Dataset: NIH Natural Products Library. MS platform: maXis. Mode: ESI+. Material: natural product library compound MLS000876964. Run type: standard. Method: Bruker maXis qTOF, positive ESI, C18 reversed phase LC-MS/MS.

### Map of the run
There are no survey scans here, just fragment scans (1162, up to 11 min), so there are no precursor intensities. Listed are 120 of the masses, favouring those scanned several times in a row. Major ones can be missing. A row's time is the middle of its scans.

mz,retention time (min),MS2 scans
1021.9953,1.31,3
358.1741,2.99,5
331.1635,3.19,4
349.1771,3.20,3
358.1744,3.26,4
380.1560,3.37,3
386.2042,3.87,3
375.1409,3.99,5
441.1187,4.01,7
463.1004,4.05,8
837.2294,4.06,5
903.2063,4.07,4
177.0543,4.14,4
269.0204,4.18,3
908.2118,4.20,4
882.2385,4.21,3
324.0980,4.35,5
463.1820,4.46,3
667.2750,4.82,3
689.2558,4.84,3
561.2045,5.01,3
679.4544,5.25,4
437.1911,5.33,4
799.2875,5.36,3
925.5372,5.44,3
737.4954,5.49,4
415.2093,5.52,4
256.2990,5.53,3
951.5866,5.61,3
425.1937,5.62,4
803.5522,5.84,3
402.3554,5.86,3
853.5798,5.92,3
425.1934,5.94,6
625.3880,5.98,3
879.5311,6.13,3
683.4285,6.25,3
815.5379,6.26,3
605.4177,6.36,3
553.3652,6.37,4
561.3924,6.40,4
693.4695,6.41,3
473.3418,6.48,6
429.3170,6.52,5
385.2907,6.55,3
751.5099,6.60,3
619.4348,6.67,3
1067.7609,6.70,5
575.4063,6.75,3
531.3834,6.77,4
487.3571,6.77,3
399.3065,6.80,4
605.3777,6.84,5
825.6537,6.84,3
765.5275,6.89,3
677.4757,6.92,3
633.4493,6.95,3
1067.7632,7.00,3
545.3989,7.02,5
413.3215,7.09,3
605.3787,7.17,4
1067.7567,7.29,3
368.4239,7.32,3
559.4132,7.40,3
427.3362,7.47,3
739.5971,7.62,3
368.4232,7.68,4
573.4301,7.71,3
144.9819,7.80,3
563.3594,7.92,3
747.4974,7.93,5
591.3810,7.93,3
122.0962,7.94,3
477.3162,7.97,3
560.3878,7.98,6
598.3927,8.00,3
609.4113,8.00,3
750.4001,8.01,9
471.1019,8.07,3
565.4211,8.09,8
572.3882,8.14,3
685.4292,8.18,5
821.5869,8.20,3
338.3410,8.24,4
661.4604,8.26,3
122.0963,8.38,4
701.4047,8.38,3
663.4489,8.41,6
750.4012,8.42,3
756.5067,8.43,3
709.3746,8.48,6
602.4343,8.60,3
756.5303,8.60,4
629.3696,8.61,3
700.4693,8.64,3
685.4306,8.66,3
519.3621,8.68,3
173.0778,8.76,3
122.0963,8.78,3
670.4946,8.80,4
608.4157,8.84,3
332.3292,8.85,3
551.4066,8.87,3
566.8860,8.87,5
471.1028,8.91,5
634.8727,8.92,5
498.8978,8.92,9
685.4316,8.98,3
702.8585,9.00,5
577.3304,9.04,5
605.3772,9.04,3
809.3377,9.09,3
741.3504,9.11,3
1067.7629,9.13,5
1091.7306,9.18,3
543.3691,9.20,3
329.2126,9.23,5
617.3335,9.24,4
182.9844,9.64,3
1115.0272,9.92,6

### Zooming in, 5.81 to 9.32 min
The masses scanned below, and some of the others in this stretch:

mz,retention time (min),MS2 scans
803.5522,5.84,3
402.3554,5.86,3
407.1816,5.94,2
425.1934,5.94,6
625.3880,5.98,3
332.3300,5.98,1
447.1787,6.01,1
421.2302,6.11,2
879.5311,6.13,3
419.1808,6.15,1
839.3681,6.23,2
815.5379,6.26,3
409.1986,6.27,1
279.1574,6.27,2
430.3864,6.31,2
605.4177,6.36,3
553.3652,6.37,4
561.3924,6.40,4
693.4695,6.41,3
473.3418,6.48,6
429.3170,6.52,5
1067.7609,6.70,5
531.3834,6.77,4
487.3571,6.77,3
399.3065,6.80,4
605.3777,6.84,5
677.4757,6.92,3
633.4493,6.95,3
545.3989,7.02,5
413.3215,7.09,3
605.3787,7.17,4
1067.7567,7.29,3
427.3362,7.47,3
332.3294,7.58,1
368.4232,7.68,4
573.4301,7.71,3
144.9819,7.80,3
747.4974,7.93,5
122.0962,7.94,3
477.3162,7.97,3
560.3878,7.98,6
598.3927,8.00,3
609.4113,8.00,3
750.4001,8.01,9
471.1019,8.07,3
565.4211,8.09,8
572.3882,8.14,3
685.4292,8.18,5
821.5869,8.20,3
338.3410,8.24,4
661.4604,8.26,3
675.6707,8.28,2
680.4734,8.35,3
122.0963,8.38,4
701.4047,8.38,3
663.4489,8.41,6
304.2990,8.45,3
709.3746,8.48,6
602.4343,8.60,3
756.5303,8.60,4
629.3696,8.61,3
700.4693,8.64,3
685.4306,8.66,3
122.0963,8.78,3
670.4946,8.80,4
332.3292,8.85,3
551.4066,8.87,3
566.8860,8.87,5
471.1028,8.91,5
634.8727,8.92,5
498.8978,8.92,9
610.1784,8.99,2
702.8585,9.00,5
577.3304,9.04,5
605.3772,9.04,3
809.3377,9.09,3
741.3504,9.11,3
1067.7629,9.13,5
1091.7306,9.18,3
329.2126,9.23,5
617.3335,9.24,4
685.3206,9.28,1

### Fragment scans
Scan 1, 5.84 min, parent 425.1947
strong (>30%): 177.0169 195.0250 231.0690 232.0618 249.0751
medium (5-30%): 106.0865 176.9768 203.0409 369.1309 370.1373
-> Tentative composition C25H29O6+. Much of the strong signal is not assigned to this ion.

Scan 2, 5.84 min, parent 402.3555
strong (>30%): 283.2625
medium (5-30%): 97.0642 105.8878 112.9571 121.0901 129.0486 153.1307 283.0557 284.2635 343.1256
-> Tentative composition C23H48NO4+. This scan alone may not settle the call. Estimated probability 0.69.
Peak assignments: 283.2625 C18H35O2+; 97.0642 C6H9O+

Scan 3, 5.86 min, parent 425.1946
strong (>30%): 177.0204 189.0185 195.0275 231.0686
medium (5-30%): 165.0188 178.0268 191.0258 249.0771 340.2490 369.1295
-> Ion C25H29O6+, likely [M+H]+ of C25H28O6; structure open. Estimated probability 0.77.
Peak assignments: 249.0771 C13H13O5+; 231.0686 C13H11O4+; 195.0275 C9H7O5+; 177.0204 C9H5O4+; 165.0188 C8H5O4+

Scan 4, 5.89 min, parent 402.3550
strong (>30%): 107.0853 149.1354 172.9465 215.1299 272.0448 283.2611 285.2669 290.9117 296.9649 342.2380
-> Tentative composition C23H48NO4+. This scan alone may not settle the call.

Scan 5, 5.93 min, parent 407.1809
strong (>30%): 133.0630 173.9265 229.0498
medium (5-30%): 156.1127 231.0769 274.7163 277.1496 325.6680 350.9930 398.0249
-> Tentative composition C25H27O5+. Another ion of the same compound would help confirm this. Much of the strong signal is not assigned to this ion.

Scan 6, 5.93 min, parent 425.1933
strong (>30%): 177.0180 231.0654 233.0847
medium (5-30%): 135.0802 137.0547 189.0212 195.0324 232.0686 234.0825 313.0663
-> Ion C25H29O6+, likely [M+H]+ of C25H28O6; structure open. Estimated probability 0.84.
Candidates for C25H28O6 [M+H]+, with the chance of each: Kushenol E, CC(C)=CCc1c(O)c(CC=C(C)C)c2c(c1O)C(=O)CC(c1ccc(O)cc1O)O2 0.20; Monotesone B, CC(C)=CCc1c(O)c(CC=C(C)C)c2c(c1O)C(=O)CC(c1cc(O)cc(O)c1)O2 0.09; 6,8-Diprenyleriodictyol, CC(C)=CCc1c(O)c(CC=C(C)C)c2c(c1O)C(=O)CC(c1ccc(O)c(O)c1)O2 0.04; CC(C)=CCc1c(O)c2c(c3c1OC(C(C)(C)O)C3)OC(c1ccc(O)cc1)CC2=O 0.03; CC(C)=CCc1c(O)c(CC=C(C)CO)c(O)c2c1OC(c1ccc(O)cc1)CC2=O (in silico) 0.03; something else 0.61
Peak assignments: 231.0654 C13H11O4+; 177.0180 C9H5O4+; 135.0802 C9H11O+

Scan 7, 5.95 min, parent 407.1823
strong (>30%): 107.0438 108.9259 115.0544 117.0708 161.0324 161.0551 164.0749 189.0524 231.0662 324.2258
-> Tentative composition C25H27O5+. Another ion of the same compound would help confirm this. Much of the strong signal is not assigned to this ion.

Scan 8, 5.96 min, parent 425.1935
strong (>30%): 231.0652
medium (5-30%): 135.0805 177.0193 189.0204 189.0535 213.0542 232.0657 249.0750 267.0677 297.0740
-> Ion C25H29O6+, likely [M+H]+ of C25H28O6; structure open. This scan alone may not settle the call. Estimated probability 0.78.
Candidates for C25H28O6 [M+H]+, with the chance of each: Kushenol E, CC(C)=CCc1c(O)c(CC=C(C)C)c2c(c1O)C(=O)CC(c1ccc(O)cc1O)O2 0.14; Monotesone B, CC(C)=CCc1c(O)c(CC=C(C)C)c2c(c1O)C(=O)CC(c1cc(O)cc(O)c1)O2 0.06; 6,8-Diprenyleriodictyol, CC(C)=CCc1c(O)c(CC=C(C)C)c2c(c1O)C(=O)CC(c1ccc(O)c(O)c1)O2 0.03; something else 0.77
Peak assignments: 297.0740 C17H13O5+; 267.0677 C16H11O4+; 249.0750 C13H13O5+; 231.0652 C13H11O4+; 213.0542 C13H9O3+; 189.0535 C11H9O3+; 177.0193 C9H5O4+; 135.0805 C9H11O+

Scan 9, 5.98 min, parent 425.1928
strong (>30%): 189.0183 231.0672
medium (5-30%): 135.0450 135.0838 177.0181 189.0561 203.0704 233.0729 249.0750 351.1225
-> Ion C25H29O6+, likely [M+H]+ of C25H28O6; structure open. This scan alone may not settle the call. Estimated probability 0.78.
Candidates for C25H28O6 [M+H]+, with the chance of each: Kushenol E, CC(C)=CCc1c(O)c(CC=C(C)C)c2c(c1O)C(=O)CC(c1ccc(O)cc1O)O2 0.14; Monotesone B, CC(C)=CCc1c(O)c(CC=C(C)C)c2c(c1O)C(=O)CC(c1cc(O)cc(O)c1)O2 0.06; 6,8-Diprenyleriodictyol, CC(C)=CCc1c(O)c(CC=C(C)C)c2c(c1O)C(=O)CC(c1ccc(O)c(O)c1)O2 0.03; something else 0.77
Peak assignments: 351.1225 C21H19O5+ loss of C4H10O; 249.0750 C13H13O5+; 231.0672 C13H11O4+; 203.0704 C12H11O3+; 189.0561 C11H9O3+; 177.0181 C9H5O4+; 135.0450 C8H7O2+

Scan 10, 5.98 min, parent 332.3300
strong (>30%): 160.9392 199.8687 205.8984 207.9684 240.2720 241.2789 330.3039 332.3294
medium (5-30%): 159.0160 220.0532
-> Likely Benzyl-dimethyl-tetradecylammonium, CCCCCCCCCCCCCC[N+](C)(C)Cc1ccccc1 or a close isomer (C23H42N, [M]+). Much of the strong signal is not assigned to this ion.

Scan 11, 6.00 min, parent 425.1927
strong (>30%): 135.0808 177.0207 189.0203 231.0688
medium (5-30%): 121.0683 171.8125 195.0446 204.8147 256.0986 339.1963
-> Tentative composition C25H29O6+. This scan alone may not settle the call. Much of the strong signal is not assigned to this ion.

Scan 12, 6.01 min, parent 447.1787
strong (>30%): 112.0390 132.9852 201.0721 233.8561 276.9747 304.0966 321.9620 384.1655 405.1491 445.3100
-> Comes out with scan 3, and together they fit one molecule, C25H28O6, as [M+H]+ there and [M+Na]+ here. So this ion is probably C25H28NaO6+.

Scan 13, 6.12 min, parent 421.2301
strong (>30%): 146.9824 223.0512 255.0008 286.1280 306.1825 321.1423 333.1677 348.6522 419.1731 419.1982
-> Ion formula C18H39NaO7P+; adduct and structure open. This scan alone may not settle the call.

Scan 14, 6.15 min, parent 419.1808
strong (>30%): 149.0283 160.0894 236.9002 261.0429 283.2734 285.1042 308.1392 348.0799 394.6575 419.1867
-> Tentative composition C24H28NaO5+. Another ion of the same compound would help confirm this. Much of the strong signal is not assigned to this ion.

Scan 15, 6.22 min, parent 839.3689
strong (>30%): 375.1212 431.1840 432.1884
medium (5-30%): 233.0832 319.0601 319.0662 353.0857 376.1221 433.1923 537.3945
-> [2M+Na]+ of C25H28O5; a weak lead is 6,8-Diprenylnaringenin, CC(C)=CCc1c(O)c(CC=C(C)C)c2c(c1O)C(=O)CC(c1ccc(O)cc1)O2 or something close to it. Another ion of the same compound would help confirm this. Estimated probability 0.68.
Peak assignments: 233.0832 C13H13O4+

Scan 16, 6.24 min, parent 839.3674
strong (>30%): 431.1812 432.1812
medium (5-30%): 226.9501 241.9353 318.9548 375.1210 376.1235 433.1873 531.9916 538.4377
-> Likely 6,8-Diprenylnaringenin, CC(C)=CCc1c(O)c(CC=C(C)C)c2c(c1O)C(=O)CC(c1ccc(O)cc1)O2 or a close isomer (C25H28O5, [2M+Na]+). Another ion of the same compound would help confirm this. Estimated probability 0.73.

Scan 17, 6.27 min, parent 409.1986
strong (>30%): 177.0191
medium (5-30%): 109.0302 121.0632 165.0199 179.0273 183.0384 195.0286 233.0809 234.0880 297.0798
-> Comes out with scan 16, and together they fit one molecule, C25H28O5, as [2M+Na]+ there and [M+H]+ here. Formula C25H28O5, ion [M+H]+. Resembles 6,8-Diprenylnaringenin (CC(C)=CCc1c(O)c(CC=C(C)C)c2c(c1O)C(=O)CC(c1ccc(O)cc1)O2) but not peak for peak; possibly an isomer.
Peak assignments: 297.0798 C17H13O5+; 233.0809 C13H13O4+; 195.0286 C9H7O5+; 177.0191 C9H5O4+; 165.0199 C8H5O4+; 121.0632 C8H9O+; 109.0302 C6H5O2+

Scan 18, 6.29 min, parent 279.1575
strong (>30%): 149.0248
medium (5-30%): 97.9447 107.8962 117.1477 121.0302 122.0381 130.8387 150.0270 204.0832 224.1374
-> Ion C16H23O4+, likely [M+H]+ of C16H22O4; structure open. Estimated probability 0.86. Class: Benzene and substituted derivatives.
Candidates for C16H22O4 [M+H]+, with the chance of each: Dibutyl phthalate, CCCCOC(=O)c1ccccc1C(=O)OCCCC 0.29; Diisobutyl phthalate, CC(C)COC(=O)c1ccccc1C(=O)OCC(C)C 0.04; something else 0.67
Peak assignments: 149.0248 C8H5O3+; 121.0302 C7H5O2+

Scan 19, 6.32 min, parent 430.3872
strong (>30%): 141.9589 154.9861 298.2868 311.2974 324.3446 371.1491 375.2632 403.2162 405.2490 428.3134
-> Tentative composition C25H52NO4+. Much of the strong signal is not assigned to this ion.

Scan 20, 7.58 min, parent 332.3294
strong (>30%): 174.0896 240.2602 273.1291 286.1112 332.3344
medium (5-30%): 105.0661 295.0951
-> Tentative composition C23H42N+. This scan alone may not settle the call. Much of the strong signal is not assigned to this ion.

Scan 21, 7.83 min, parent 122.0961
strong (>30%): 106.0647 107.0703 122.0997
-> Tentatively N,N-Dimethylaniline, CN(C)c1ccccc1 (C8H11N, [M+H]+). Estimated probability 0.58.
Candidates for C8H11N [M+H]+, with the chance of each: N,N-Dimethylaniline, CN(C)c1ccccc1 0.58; 2,4,6-Trimethylpyridine, Cc1cc(C)nc(C)c1 0.05; something else 0.37
Peak assignments: 106.0647 C7H8N+ loss of CH4

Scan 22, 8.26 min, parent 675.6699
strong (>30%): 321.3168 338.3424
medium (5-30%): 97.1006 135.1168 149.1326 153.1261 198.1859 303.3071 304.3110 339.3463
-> Ion formula C44H87N2O2+; adduct and structure open. Estimated probability 0.99.
Peak assignments: 338.3424 C22H44NO+; 321.3168 C22H41O+; 303.3071 C22H39+; 198.1859 C12H24NO+; 153.1261 C10H17O+; 149.1326 C11H17+; 135.1168 C10H15+; 97.1006 C7H13+

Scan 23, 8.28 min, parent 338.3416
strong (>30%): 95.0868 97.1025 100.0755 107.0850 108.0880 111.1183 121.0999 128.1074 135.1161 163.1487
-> Ion formula C22H44NO+; adduct and structure open. Estimated probability 1.00.
Peak assignments: 163.1487 C12H19+; 135.1161 C10H15+; 128.1074 C7H14NO+; 121.0999 C9H13+; 111.1183 C8H15+; 107.0850 C8H11+; 100.0755 C5H10NO+; 97.1025 C7H13+; 95.0868 C7H11+

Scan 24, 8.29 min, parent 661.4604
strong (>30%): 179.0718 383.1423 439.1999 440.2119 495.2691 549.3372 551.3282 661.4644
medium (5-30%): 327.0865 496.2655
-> No annotation.

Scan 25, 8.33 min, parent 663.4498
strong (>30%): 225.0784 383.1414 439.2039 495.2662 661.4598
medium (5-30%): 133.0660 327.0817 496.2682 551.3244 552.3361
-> Ion formula C42H64O4P+; adduct and structure open. Estimated probability 0.91.
Candidates for C42H63O4P [M+H]+, with the chance of each: Tris(2,4-di-tert-butylphenyl)phosphate, CC(C)(C)c1ccc(OP(=O)(Oc2ccc(C(C)(C)C)cc2C(C)(C)C)Oc2ccc(C(C)(C)C)cc2C(C)(C)C)c(C(C)(C)C)c1 0.20; tris(2,6-ditert-butylphenyl) phosphate, CC(C)(C)c1cccc(C(C)(C)C)c1OP(=O)(Oc1c(C(C)(C)C)cccc1C(C)(C)C)Oc1c(C(C)(C)C)cccc1C(C)(C)C 0.03; something else 0.77
Peak assignments: 551.3244 C34H48O4P+; 495.2662 C30H40O4P+; 439.2039 C26H32O4P+; 383.1414 C22H24O4P+; 133.0660 C9H9O+

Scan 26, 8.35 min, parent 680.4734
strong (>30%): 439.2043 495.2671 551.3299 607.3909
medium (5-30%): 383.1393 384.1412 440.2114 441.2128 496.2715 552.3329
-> Ion formula C42H67NO4P+; adduct and structure open. Estimated probability 0.94.
Peak assignments: 607.3909 C38H56O4P+ loss of C4H11N; 551.3299 C34H48O4P+; 495.2671 C30H40O4P+; 439.2043 C26H32O4P+; 384.1412 C21H23NO4P+; 383.1393 C22H24O4P+

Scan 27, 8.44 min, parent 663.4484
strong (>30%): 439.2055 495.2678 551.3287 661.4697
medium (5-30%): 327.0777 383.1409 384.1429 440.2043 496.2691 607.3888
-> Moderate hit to Tris(2,4-di-tert-butylphenyl)phosphate, CC(C)(C)c1ccc(OP(=O)(Oc2ccc(C(C)(C)C)cc2C(C)(C)C)Oc2ccc(C(C)(C)C)cc2C(C)(C)C)c(C(C)(C)C)c1; C42H63O4P as [M+H]+. The formula is firmer than the structure.
Peak assignments: 607.3888 C38H56O4P+ loss of C4H8; 551.3287 C34H48O4P+; 495.2678 C30H40O4P+; 439.2055 C26H32O4P+; 383.1409 C22H24O4P+

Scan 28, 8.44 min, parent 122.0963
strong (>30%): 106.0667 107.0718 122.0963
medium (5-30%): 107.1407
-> Ion C8H12N+, likely [M+H]+ of C8H11N; structure open. Estimated probability 0.98.
Candidates for C8H11N [M+H]+, with the chance of each: N,N-Dimethylaniline, CN(C)c1ccccc1 0.41; 3,5-Xylidine, Cc1cc(C)cc(N)c1 0.14; 3,4-Dimethylaniline, Cc1ccc(N)cc1C 0.10; 2,4,6-Trimethylpyridine, Cc1cc(C)nc(C)c1 0.10; something else 0.25
Peak assignments: 122.0963 C8H12N+ (precursor); 106.0667 C7H8N+ loss of CH4

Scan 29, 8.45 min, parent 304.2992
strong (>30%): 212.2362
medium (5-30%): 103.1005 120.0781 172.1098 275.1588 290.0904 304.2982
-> Ion formula C21H38N+; adduct and structure open. Estimated probability 0.94.
Peak assignments: 304.2982 C21H38N+ (precursor); 212.2362 C14H30N+ loss of C7H8

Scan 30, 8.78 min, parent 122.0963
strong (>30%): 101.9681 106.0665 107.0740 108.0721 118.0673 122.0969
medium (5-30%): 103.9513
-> Ion C8H12N+, likely [M+H]+ of C8H11N; structure open. Estimated probability 0.95.
Candidates for C8H11N [M+H]+, with the chance of each: N,N-Dimethylaniline, CN(C)c1ccccc1 0.19; 2,6-Xylidine, Cc1cccc(C)c1N 0.09; 2,4-Dimethylaniline, Cc1ccc(N)c(C)c1 0.05; something else 0.67
Peak assignments: 122.0969 C8H12N+ (precursor); 106.0665 C7H8N+ loss of CH4

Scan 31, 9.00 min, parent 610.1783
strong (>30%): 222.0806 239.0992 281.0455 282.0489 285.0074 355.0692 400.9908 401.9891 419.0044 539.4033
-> Tentative composition C27H32NO15+. Estimated probability 0.53.
Peak assignments: 285.0074 C7H9O12+; 282.0489 C8H12NO10+; 281.0455 C16H9O5+

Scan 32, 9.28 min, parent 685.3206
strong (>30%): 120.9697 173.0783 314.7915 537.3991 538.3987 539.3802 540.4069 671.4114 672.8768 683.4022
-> Unassigned.

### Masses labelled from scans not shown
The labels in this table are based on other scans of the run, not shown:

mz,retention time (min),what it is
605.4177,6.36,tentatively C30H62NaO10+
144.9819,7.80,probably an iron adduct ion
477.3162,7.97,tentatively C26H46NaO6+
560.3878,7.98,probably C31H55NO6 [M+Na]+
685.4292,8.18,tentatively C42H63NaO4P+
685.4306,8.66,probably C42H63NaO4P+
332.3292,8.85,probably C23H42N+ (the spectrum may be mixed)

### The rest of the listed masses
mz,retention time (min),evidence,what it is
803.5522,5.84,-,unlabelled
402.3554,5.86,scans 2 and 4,tentatively C23H48NO4+
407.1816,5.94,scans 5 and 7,tentatively C25H27O5+ (the spectrum may be mixed)
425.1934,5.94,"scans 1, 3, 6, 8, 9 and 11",probably C25H28O6 [M+H]+
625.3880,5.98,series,"likely a PEG-type polymer or detergent, in a series with steps of C2H4O"
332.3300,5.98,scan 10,"likely Benzyl-dimethyl-tetradecylammonium or an isomer, C23H42N [M]+ (the spectrum may be mixed), usually a lab contaminant"
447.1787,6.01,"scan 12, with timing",probably [M+Na]+ of the molecule that gives 425.1934 (C25H28O6)
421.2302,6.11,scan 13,probably C18H39NaO7P+
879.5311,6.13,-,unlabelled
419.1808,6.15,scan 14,tentatively C24H28NaO5+ (the spectrum may be mixed)
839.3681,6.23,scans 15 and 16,"likely 6,8-Diprenylnaringenin or an isomer, C25H28O5 [2M+Na]+"
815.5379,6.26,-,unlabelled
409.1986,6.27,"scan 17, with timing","probably [M+H]+ of the molecule that gives 839.3681 (likely 6,8-Diprenylnaringenin or an isomer)"
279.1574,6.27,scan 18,probably C16H22O4 [M+H]+
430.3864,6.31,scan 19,tentatively C25H52NO4+ (the spectrum may be mixed)
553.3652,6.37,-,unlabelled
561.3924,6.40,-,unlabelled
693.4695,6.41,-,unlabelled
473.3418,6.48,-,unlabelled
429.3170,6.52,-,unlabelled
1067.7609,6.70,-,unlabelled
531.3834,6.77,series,"likely a PEG-type polymer or detergent, in a series with steps of C2H4O"
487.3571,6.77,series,"likely a PEG-type polymer or detergent, in a series with steps of C2H4O"
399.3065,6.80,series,"likely a PEG-type polymer or detergent, in a series with steps of C2H4O"
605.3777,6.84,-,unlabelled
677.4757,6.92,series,"likely a PEG-type polymer or detergent, in a series with steps of C2H4O"
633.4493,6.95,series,"likely a PEG-type polymer or detergent, in a series with steps of C2H4O"
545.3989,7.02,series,"likely a PEG-type polymer or detergent, in a series with steps of C2H4O"
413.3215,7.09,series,"likely a PEG-type polymer or detergent, in a series with steps of C2H4O"
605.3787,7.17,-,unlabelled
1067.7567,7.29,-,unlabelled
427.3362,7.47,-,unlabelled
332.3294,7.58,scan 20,tentatively C23H42N+ (the spectrum may be mixed)
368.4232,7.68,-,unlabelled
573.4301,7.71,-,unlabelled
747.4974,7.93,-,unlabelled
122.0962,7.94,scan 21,"tentatively N,N-Dimethylaniline, C8H11N [M+H]+, usually a lab contaminant"
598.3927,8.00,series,"likely a PEG-type polymer or detergent, in a series with steps of C2H4O"
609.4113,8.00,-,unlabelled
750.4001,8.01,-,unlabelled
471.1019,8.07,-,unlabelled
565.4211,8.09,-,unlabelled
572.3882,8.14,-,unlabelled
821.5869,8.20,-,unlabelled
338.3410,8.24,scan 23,C22H44NO+
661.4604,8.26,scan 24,unlabelled
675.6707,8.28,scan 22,C44H87N2O2+
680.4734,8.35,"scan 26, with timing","probably [M+NH4]+ of the molecule that gives 663.4489 (tentatively Tris(2,4-di-tert-butylphenyl)phosphate or an isomer), usually a lab contaminant"
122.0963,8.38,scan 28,probably C8H11N [M+H]+
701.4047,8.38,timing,"probably [M+K]+ of the molecule that gives 663.4489 (tentatively Tris(2,4-di-tert-butylphenyl)phosphate or an isomer), usually a lab contaminant"
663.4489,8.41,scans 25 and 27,"tentatively Tris(2,4-di-tert-butylphenyl)phosphate or an isomer, C42H63O4P [M+H]+, usually a lab contaminant"
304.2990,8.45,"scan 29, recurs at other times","C21H38N+ (perhaps background, or a peak's tail)"
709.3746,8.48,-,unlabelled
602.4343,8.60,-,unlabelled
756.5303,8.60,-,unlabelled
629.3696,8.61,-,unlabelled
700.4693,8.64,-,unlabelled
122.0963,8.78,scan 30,probably C8H11N [M+H]+
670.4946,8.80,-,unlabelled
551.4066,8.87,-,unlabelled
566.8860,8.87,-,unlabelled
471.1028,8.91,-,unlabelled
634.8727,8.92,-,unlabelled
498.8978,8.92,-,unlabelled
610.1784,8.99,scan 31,tentatively C27H32NO15+
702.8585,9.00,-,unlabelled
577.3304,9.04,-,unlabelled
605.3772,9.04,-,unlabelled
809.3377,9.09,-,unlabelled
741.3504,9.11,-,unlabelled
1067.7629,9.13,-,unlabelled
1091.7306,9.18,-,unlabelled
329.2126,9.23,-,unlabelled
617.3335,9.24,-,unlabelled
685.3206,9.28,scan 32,unlabelled

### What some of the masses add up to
- At 5.94 min, 2 masses probably come from one molecule, C25H28O6: 425.1934 [M+H]+ and 447.1787 [M+Na]+.
- At 6.23 min, 2 masses probably come from one molecule, likely 6,8-Diprenylnaringenin or an isomer (C25H28O5): 839.3681 [2M+Na]+ and 409.1986 [M+H]+.
- At 8.41 min, 3 masses probably come from one molecule, tentatively Tris(2,4-di-tert-butylphenyl)phosphate or an isomer (C42H63O4P), usually a lab contaminant: 663.4489 [M+H]+, 680.4734 [M+NH4]+ and 701.4047 [M+K]+.